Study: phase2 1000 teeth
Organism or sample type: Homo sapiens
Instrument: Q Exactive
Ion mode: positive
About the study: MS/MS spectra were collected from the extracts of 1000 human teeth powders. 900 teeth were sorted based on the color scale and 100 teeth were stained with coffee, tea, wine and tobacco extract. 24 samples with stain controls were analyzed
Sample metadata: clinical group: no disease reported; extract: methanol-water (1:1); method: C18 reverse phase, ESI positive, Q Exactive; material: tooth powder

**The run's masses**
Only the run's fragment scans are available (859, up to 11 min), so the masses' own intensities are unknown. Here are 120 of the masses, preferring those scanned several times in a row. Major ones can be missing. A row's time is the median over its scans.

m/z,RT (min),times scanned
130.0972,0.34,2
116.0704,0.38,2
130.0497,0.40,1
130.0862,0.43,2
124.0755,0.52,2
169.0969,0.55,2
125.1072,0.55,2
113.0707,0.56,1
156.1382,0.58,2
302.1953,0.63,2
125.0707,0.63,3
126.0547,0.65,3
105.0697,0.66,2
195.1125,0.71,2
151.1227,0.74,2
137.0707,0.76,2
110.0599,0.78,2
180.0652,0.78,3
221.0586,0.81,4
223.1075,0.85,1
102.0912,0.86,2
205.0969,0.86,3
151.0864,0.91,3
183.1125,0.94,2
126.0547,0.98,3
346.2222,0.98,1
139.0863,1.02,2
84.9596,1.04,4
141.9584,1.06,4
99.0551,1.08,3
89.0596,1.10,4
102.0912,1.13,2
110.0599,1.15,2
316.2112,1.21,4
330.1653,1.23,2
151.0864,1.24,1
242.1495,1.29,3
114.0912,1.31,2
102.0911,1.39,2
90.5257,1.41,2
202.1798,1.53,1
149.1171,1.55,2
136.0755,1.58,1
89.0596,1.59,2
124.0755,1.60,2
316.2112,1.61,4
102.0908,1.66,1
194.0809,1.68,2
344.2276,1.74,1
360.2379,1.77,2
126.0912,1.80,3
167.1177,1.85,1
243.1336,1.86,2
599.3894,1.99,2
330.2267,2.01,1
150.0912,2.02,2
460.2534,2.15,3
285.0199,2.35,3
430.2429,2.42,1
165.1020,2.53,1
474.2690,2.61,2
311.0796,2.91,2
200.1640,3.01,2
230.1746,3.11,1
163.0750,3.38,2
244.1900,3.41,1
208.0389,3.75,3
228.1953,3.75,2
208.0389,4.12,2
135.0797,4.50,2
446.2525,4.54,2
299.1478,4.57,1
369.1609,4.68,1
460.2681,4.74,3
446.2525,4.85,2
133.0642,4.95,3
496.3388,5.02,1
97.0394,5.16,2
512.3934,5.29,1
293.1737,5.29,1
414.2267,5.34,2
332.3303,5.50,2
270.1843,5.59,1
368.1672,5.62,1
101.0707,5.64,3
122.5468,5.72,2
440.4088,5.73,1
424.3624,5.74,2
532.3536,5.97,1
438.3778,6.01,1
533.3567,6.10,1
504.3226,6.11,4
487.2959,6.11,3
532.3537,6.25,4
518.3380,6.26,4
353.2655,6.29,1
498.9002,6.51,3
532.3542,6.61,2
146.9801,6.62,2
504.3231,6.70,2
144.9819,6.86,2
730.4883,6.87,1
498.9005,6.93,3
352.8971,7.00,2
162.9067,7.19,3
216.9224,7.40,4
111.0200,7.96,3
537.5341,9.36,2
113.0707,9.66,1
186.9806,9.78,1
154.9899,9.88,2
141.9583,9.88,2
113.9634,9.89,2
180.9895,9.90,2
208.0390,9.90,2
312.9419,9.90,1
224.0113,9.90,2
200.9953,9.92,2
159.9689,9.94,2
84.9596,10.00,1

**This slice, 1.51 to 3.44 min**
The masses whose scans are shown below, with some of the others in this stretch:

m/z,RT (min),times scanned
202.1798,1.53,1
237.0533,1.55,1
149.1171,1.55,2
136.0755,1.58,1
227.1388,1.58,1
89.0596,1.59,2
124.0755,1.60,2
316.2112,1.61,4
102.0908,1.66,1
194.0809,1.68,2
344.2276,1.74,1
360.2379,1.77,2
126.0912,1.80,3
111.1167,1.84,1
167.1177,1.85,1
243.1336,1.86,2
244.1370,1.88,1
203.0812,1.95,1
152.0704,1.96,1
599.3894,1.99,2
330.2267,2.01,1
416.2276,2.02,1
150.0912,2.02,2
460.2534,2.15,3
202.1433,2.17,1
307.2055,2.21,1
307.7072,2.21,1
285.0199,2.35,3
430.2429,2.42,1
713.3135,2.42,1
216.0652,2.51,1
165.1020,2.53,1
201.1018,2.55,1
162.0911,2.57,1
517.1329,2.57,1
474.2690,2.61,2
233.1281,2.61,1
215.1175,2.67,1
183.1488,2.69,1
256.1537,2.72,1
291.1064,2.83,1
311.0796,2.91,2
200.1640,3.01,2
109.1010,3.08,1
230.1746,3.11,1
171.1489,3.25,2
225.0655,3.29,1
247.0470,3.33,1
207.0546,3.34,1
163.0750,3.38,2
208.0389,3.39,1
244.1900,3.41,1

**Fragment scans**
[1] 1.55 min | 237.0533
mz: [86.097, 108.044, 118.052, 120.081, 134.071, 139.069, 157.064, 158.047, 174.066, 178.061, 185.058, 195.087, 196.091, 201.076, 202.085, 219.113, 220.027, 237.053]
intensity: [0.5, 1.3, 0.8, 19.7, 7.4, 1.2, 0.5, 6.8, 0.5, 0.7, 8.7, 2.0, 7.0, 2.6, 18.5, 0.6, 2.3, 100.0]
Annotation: C10H10ClN4O+; most likely C10H9ClN4O as [M+H]+. No structure assigned. Estimated probability 0.89.
Peak formulas, by exact mass:
  108.044 C6H6NO+
  120.081 C8H10N+
  134.071 C7H8N3+
  201.076 C10H9N4O+ (HCl lost)
  202.085 C10H10N4O+•
  220.027 C10H7ClN3O+ (NH3 lost)
  237.053 C10H10ClN4O+ precursor

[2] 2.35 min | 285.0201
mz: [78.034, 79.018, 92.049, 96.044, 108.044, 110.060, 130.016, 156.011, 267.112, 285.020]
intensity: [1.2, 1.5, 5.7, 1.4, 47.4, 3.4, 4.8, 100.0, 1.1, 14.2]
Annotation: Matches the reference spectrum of Sulfachloropyridazine. Formula C10H9ClN4O2S, ion [M+H]+, structure Nc1ccc(S(=O)(=O)Nc2ccc(Cl)nn2)cc1.
Peak formulas, by exact mass:
  92.049 C6H6N+ (piece *c1ccc(N)cc1)
  108.044 C6H6NO+
  110.060 C6H8NO+
  130.016 C4H5ClN3+ (piece *Nc1ccc(Cl)nn1)
  156.011 C6H6NO2S+ (piece *S(=O)(=O)c1ccc(N)cc1)
  285.020 C10H10ClN4O2S+ precursor

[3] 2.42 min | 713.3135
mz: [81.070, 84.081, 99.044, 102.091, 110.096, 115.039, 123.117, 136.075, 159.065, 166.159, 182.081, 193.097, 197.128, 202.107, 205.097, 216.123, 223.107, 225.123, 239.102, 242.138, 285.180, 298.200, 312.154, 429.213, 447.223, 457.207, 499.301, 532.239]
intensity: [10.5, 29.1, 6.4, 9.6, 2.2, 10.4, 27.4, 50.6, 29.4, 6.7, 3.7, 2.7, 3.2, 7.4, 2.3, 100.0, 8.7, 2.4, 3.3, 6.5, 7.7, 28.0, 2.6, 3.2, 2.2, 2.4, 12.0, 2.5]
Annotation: C34H45N6O11+; most likely C34H44N6O11 as [M+H]+. No structure assigned. Estimated probability 0.90. Class: Polypeptides.
Peak formulas, by exact mass:
  81.070 C6H9+
  84.081 C5H10N+
  99.044 C5H7O2+
  102.091 C5H12NO+
  115.039 C5H7O3+
  123.117 C9H15+
  136.075 C8H10NO+
  159.065 C7H11O4+
  166.159 C11H20N+
  202.107 C9H16NO4+
  216.123 C10H18NO4+
  223.107 C11H15N2O3+
  242.138 C12H20NO4+
  285.180 C14H25N2O4+
  298.200 C16H28NO4+
Structure candidates for C34H44N6O11 [M+H]+, most likely first:
  0.14 CC(C)CC(NC(=O)C1CCC(=O)N1)C(=O)NC(CO)C(=O)NC(Cc1ccc(O)cc1)C(=O)NCC(=O)NC(Cc1ccc(O)cc1)C(=O)O (in silico)
  0.04 CCC(C)C(NC(=O)C1CCC(=O)N1)C(=O)NC(CO)C(=O)NC(Cc1ccc(O)cc1)C(=O)NCC(=O)NC(Cc1ccc(O)cc1)C(=O)O (in silico)
  0.82 other

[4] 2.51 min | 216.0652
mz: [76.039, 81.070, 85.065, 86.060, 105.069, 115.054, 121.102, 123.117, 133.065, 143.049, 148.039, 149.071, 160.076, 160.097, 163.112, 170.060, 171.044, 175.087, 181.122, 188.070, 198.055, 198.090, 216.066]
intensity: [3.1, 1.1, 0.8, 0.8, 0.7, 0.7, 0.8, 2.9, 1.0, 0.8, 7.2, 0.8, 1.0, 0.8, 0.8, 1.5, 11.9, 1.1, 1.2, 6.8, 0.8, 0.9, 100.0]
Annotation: Ion formula probably C12H10NO3+. Estimated probability 0.81.
Peak formulas, by exact mass:
  115.054 C9H7+
  133.065 C9H9O+ (C3HNO2 lost)
  143.049 C10H7O+ (C2H3NO2 lost)
  148.039 C8H6NO2+ (C4H4O lost)
  160.076 C10H10NO+ (C2O2 lost)
  170.060 C11H8NO+ (CH2O2 lost)
  171.044 C11H7O2+ (CH3NO lost)
  188.070 C11H10NO2+ (CO lost)
  198.055 C12H8NO2+ (H2O lost)
  216.066 C12H10NO3+ precursor

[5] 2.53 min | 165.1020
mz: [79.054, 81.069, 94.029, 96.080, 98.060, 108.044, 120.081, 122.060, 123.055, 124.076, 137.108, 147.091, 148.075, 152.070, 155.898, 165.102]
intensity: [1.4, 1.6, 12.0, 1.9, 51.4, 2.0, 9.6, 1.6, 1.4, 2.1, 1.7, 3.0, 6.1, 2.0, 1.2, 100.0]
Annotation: Composition C9H13N2O+; not identified further. Estimated probability 0.93.
Peak formulas, by exact mass:
  94.029 C5H4NO+ (C4H9N lost)
  98.060 C5H8NO+ (C4H5N lost)
  120.081 C8H10N+ (CH3NO lost)
  124.076 C7H10NO+ (C2H3N lost)
  147.091 C9H11N2+ (H2O lost)
  148.075 C9H10NO+ (NH3 lost)
  165.102 C9H13N2O+ precursor

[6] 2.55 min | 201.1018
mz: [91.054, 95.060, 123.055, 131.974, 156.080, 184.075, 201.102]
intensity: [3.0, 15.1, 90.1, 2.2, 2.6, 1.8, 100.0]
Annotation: C12H13N2O+; most likely C12H12N2O as [M+H]+. No structure assigned. Estimated probability 0.98.
Peak formulas, by exact mass:
  95.060 C5H7N2+
  123.055 C6H7N2O+ (C6H6 lost)
  201.102 C12H13N2O+ precursor
Structure candidates for C12H12N2O [M+H]+, most likely first:
  0.19 3-benzyl-5-methyl-1H-pyrazin-2-one, Cc1c[nH]c(=O)c(Cc2ccccc2)n1
  0.04 Cc1cnc(Cc2ccccc2)c(=O)[nH]1 (in silico)
  0.77 other

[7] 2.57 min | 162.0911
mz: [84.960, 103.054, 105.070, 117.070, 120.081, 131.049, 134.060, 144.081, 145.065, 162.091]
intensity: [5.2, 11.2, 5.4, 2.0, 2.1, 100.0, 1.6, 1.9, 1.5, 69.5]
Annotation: Composition C10H12NO+; not identified further. Estimated probability 1.00.
Peak formulas, by exact mass:
  103.054 C8H7+ (C2H5NO lost)
  105.070 C8H9+ (C2H3NO lost)
  131.049 C9H7O+ (CH5N lost)
  162.091 C10H12NO+ precursor

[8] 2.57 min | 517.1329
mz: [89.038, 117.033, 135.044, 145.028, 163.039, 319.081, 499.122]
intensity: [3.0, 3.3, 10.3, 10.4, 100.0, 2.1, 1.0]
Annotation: [M+H]+ of C25H24O12: Isochlorogenic acid A, O=C(C=Cc1ccc(O)c(O)c1)OC1CC(O)(C(=O)O)CC(OC(=O)C=Cc2ccc(O)c(O)c2)C1O, or an isomer much like it. Estimated probability 0.95.
Peak formulas, by exact mass:
  135.044 C8H7O2+
  145.028 C9H5O2+
  163.039 C9H7O3+
Structure candidates for C25H24O12 [M+H]+, most likely first:
  0.42 Isochlorogenic acid A, O=C(C=Cc1ccc(O)c(O)c1)OC1CC(O)(C(=O)O)CC(OC(=O)C=Cc2ccc(O)c(O)c2)C1O
  0.17 3,4-di-O-caffeoylquinic acid, O=C(C=Cc1ccc(O)c(O)c1)OC1CC(O)(C(=O)O)CC(O)C1OC(=O)C=Cc1ccc(O)c(O)c1
  0.13 Cynarin, O=C(C=Cc1ccc(O)c(O)c1)OC1CC(OC(=O)C=Cc2ccc(O)c(O)c2)(C(=O)O)CC(O)C1O
  0.06 1,4-Dicaffeoylquinic acid, O=C(C=Cc1ccc(O)c(O)c1)OC1C(O)CC(OC(=O)C=Cc2ccc(O)c(O)c2)(C(=O)O)CC1O
  0.22 other

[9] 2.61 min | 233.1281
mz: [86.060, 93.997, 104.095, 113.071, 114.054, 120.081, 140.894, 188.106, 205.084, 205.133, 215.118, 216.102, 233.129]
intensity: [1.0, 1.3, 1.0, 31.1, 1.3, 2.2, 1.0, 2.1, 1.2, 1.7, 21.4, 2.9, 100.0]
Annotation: C13H17N2O2+; most likely C13H16N2O2 as [M+H]+. No structure assigned. Estimated probability 0.71.
Peak formulas, by exact mass:
  113.071 C5H9N2O+
  114.054 C5H8NO2+
  120.081 C8H10N+
  188.106 C12H14NO+ (CH3NO lost)
  205.133 C12H17N2O+ (CO lost)
  215.118 C13H15N2O+ (H2O lost)
  216.102 C13H14NO2+ (NH3 lost)
  233.129 C13H17N2O2+ precursor

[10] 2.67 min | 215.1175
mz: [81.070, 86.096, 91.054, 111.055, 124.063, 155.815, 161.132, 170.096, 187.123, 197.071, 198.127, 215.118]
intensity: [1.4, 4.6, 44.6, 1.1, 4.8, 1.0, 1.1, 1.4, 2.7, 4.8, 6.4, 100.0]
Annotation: Composition C13H15N2O+; not identified further. Estimated probability 0.97.
Peak formulas, by exact mass:
  91.054 C7H7+
  124.063 C6H8N2O+•
  187.123 C12H15N2+ (CO lost)
  215.118 C13H15N2O+ precursor

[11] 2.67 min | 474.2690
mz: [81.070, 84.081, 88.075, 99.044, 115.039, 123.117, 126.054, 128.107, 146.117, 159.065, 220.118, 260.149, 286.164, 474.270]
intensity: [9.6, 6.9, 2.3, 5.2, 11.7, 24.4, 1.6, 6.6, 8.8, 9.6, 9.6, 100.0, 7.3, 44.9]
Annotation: C23H40NO9+; most likely C23H39NO9 as [M+H]+. No structure assigned. Estimated probability 0.94. Class: Carboxylic acids and derivatives.
Peak formulas, by exact mass:
  81.070 C6H9+
  84.081 C5H10N+
  99.044 C5H7O2+
  115.039 C5H7O3+
  123.117 C9H15+
  128.107 C7H14NO+
  146.117 C7H16NO2+
  159.065 C7H11O4+
  220.118 C9H18NO5+
  260.149 C12H22NO5+
  286.164 C14H24NO5+
  474.270 C23H40NO9+ precursor
Structure candidates for C23H39NO9 [M+H]+, most likely first:
  0.22 COC(=O)CCC(=O)OCCOCCN1C(C)(C)CC(OC(=O)CCC(=O)OC)CC1(C)C (in silico)
  0.78 other

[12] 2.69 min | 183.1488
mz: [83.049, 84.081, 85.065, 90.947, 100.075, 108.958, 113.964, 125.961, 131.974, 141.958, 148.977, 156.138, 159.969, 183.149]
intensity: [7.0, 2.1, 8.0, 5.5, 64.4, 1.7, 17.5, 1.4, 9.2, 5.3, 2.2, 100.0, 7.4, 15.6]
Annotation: C10H19N2O+; most likely C10H18N2O as [M+H]+. No structure assigned. Estimated probability 0.95.
Peak formulas, by exact mass:
  83.049 C5H7O+
  85.065 C5H9O+ (C5H10N2 lost)
  100.075 C5H10NO+ (C5H9N lost)
  156.138 C9H18NO+ (HCN lost)
  183.149 C10H19N2O+ precursor

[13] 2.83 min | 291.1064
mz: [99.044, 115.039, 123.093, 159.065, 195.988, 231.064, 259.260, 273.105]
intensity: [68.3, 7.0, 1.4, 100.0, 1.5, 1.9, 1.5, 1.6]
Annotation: C12H19O8+; most likely C12H18O8 as [M+H]+. No structure assigned. Estimated probability 0.94.
Peak formulas, by exact mass:
  99.044 C5H7O2+
  115.039 C5H7O3+
  159.065 C7H11O4+

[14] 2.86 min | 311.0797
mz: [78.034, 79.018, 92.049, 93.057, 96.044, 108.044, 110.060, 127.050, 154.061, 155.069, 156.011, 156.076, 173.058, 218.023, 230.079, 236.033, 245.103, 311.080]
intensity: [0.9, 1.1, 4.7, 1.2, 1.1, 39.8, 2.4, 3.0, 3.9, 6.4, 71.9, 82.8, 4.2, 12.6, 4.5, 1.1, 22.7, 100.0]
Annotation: Putatively Sulfadimethoxine (C12H14N4O4S, [M+H]+): COc1cc(NS(=O)(=O)c2ccc(N)cc2)nc(OC)n1.
Peak formulas, by exact mass:
  92.049 C6H6N+ (piece *c1ccc(N)cc1)
  108.044 C6H6NO+
  110.060 C6H8NO+
  127.050 C5H7N2O2+
  154.061 C6H8N3O2+ (piece *Nc1cc(OC)nc(OC)n1)
  156.011 C6H6NO2S+ (piece *S(=O)(=O)c1ccc(N)cc1)
  156.076 C6H10N3O2+ (piece *Nc1cc(OC)nc(OC)n1)
  218.023 C6H8N3O4S+ (piece *S(=O)(=O)Nc1cc(OC)nc(OC)n1)
  245.103 C12H13N4O2+ (H2O2S lost)
  311.080 C12H15N4O4S+ precursor

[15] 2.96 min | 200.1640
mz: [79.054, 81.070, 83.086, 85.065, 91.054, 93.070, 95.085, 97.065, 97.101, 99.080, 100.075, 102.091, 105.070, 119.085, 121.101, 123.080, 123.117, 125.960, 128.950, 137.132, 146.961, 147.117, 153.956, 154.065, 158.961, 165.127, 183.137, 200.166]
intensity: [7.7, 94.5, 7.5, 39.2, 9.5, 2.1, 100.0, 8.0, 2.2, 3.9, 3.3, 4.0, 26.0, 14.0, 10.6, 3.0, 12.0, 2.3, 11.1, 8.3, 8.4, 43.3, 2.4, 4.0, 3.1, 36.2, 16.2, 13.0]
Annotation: Composition C11H22NO2+; not identified further. Estimated probability 0.96.
Peak formulas, by exact mass:
  79.054 C6H7+
  81.070 C6H9+
  83.086 C6H11+
  85.065 C5H9O+
  91.054 C7H7+
  95.085 C7H11+
  97.065 C6H9O+
  105.070 C8H9+
  119.085 C9H11+
  121.101 C9H13+
  123.117 C9H15+ (C2H7NO2 lost)
  137.132 C10H17+ (CH5NO2 lost)
  147.117 C11H15+ (2 H2O + NH3 lost)
  165.127 C11H17O+ (H2O + NH3 lost)
  183.137 C11H19O2+ (NH3 lost)
  200.166 C11H22NO2+ precursor

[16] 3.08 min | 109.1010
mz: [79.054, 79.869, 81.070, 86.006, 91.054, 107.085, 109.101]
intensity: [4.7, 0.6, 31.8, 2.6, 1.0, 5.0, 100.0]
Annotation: Composition C8H13+; not identified further. May be an in-source fragment. Estimated probability 1.00.
Peak formulas, by exact mass:
  79.054 C6H7+ (C2H6 lost)
  81.070 C6H9+ (C2H4 lost)
  109.101 C8H13+ precursor

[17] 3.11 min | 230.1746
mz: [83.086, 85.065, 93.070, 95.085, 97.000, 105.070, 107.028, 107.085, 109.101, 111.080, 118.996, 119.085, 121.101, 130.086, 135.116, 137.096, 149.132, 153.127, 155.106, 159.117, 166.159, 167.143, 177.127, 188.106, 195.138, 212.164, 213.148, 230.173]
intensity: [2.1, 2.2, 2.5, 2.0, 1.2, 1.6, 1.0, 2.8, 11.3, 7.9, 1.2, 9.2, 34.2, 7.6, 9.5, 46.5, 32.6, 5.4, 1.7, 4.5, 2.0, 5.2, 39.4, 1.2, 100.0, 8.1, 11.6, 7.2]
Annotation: Composition C12H24NO3+; not identified further. Estimated probability 1.00. Class: Lactones.
Peak formulas, by exact mass:
  109.101 C8H13+
  111.080 C7H11O+
  119.085 C9H11+
  121.101 C9H13+
  135.116 C10H15+
  137.096 C9H13O+
  149.132 C11H17+
  153.127 C10H17O+ (C2H7NO2 lost)
  159.117 C12H15+
  167.143 C11H19O+ (CH5NO2 lost)
  177.127 C12H17O+ (2 H2O + NH3 lost)
  195.138 C12H19O2+ (H2O + NH3 lost)
  212.164 C12H22NO2+ (H2O lost)
  213.148 C12H21O3+ (NH3 lost)
  230.173 C12H24NO3+ precursor

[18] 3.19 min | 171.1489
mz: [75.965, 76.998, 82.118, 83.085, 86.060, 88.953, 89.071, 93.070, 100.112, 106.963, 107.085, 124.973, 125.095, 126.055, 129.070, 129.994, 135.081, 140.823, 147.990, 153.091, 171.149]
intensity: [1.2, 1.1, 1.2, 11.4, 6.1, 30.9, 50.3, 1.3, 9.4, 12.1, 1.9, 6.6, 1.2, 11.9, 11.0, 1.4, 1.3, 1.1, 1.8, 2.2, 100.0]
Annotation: C9H19N2O+; most likely C9H18N2O as [M+H]+. No structure assigned. Estimated probability 0.93.
Peak formulas, by exact mass:
  83.085 C6H11+ (C3H8N2O lost)
  86.060 C4H8NO+ (C5H11N lost)
  89.071 C3H9N2O+ (C6H10 lost)
  100.112 C6H14N+ (C3H5NO lost)
  171.149 C9H19N2O+ precursor
Structure candidates for C9H18N2O [M+H]+, most likely first:
  0.14 2-amino-N-cyclohexylpropanamide, CC(N)C(=O)NC1CCCCC1
  0.06 1-Cyclohexyl-3-ethylurea, CCNC(=O)NC1CCCCC1
  0.80 other

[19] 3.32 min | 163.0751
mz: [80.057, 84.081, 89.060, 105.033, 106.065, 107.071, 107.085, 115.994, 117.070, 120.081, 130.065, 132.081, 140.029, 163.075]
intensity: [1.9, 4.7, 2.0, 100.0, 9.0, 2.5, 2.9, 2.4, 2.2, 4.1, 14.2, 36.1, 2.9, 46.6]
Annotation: Composition C10H11O2+; not identified further. Estimated probability 0.98.
Peak formulas, by exact mass:
  105.033 C7H5O+ (C3H6O lost)
  163.075 C10H11O2+ precursor

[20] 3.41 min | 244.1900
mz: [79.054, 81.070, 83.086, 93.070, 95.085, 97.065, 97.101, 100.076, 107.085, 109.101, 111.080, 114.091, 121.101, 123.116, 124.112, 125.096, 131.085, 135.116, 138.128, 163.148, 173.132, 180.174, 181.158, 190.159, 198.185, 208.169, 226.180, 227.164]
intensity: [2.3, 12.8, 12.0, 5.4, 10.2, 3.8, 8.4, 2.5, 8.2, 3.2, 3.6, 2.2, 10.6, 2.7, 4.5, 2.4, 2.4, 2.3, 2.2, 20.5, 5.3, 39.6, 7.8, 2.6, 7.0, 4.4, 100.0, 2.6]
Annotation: C13H26NO3+; most likely C13H25NO3 as [M+H]+. No structure assigned. Estimated probability 0.98. Class: Fatty Acyls.
Peak formulas, by exact mass:
  81.070 C6H9+
  83.086 C6H11+
  93.070 C7H9+
  95.085 C7H11+
  97.101 C7H13+
  107.085 C8H11+
  121.101 C9H13+
  124.112 C8H14N+
  163.148 C12H19+
  173.132 C13H17+
  180.174 C12H22N+ (CH2O2 + H2O lost)
  181.158 C12H21O+ (CH5NO2 lost)
  198.185 C12H24NO+ (CH2O2 lost)
  208.169 C13H22NO+ (2 H2O lost)
  226.180 C13H24NO2+ (H2O lost)
Structure candidates for C13H25NO3 [M+H]+, most likely first:
  0.21 13-amino-13-oxotridecanoic acid, NC(=O)CCCCCCCCCCCC(=O)O (in silico)
  0.79 other

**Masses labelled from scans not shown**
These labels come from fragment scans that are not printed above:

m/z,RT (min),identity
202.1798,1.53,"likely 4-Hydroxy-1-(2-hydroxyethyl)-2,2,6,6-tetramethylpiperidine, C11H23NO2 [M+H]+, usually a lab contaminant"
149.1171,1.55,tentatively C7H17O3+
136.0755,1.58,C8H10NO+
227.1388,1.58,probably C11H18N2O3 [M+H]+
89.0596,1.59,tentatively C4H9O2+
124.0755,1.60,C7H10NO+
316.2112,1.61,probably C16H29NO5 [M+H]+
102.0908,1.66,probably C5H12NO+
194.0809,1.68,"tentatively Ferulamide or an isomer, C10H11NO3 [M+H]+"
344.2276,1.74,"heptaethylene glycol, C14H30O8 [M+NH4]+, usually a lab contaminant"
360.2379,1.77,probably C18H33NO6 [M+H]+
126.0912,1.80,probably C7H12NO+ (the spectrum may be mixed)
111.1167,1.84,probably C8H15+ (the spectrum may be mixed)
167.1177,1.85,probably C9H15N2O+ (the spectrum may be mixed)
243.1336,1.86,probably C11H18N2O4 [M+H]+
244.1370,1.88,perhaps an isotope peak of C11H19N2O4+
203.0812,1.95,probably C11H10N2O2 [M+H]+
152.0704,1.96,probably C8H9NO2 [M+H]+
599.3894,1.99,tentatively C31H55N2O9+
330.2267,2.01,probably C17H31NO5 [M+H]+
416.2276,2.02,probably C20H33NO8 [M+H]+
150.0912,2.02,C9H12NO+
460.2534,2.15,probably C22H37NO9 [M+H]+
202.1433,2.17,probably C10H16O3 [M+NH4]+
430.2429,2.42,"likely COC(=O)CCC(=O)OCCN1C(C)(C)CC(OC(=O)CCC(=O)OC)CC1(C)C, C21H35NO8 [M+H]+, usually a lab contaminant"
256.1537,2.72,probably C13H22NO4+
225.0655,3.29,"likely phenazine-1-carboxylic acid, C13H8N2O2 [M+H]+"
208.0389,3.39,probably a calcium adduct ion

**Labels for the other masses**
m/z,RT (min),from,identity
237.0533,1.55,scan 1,probably C10H9ClN4O [M+H]+
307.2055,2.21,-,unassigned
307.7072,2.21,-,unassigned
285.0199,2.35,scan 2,"putatively Sulfachloropyridazine, C10H9ClN4O2S [M+H]+, often an added standard"
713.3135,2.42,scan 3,probably C34H44N6O11 [M+H]+
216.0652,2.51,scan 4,tentatively C12H10NO3+
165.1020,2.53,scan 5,C9H13N2O+
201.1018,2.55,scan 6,probably C12H12N2O [M+H]+
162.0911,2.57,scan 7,C10H12NO+
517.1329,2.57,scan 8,"Isochlorogenic acid A or an isomer, C25H24O12 [M+H]+"
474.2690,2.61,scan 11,probably C23H39NO9 [M+H]+
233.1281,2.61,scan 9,probably C13H16N2O2 [M+H]+
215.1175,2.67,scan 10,C13H15N2O+
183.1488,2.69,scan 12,probably C10H18N2O [M+H]+
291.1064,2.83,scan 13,probably C12H18O8 [M+H]+
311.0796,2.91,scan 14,"putatively Sulfadimethoxine, C12H14N4O4S [M+H]+, often an added standard"
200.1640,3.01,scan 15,C11H22NO2+
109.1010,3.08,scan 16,C8H13+
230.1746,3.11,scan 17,C12H24NO3+
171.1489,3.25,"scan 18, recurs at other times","probably C9H18N2O [M+H]+ (perhaps background, or a peak's tail)"
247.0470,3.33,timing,probably [M+Na]+ of the molecule that gives 225.0655 (likely phenazine-1-carboxylic acid)
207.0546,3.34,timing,probably [M+H-H2O]+ of the molecule that gives 225.0655 (likely phenazine-1-carboxylic acid)
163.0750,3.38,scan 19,C10H11O2+
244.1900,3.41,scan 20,probably C13H25NO3 [M+H]+

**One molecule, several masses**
- At 3.29 min, 3 masses probably come from one molecule, likely phenazine-1-carboxylic acid (C13H8N2O2): 225.0655 [M+H]+, 247.0470 [M+Na]+ and 207.0546 [M+H-H2O]+.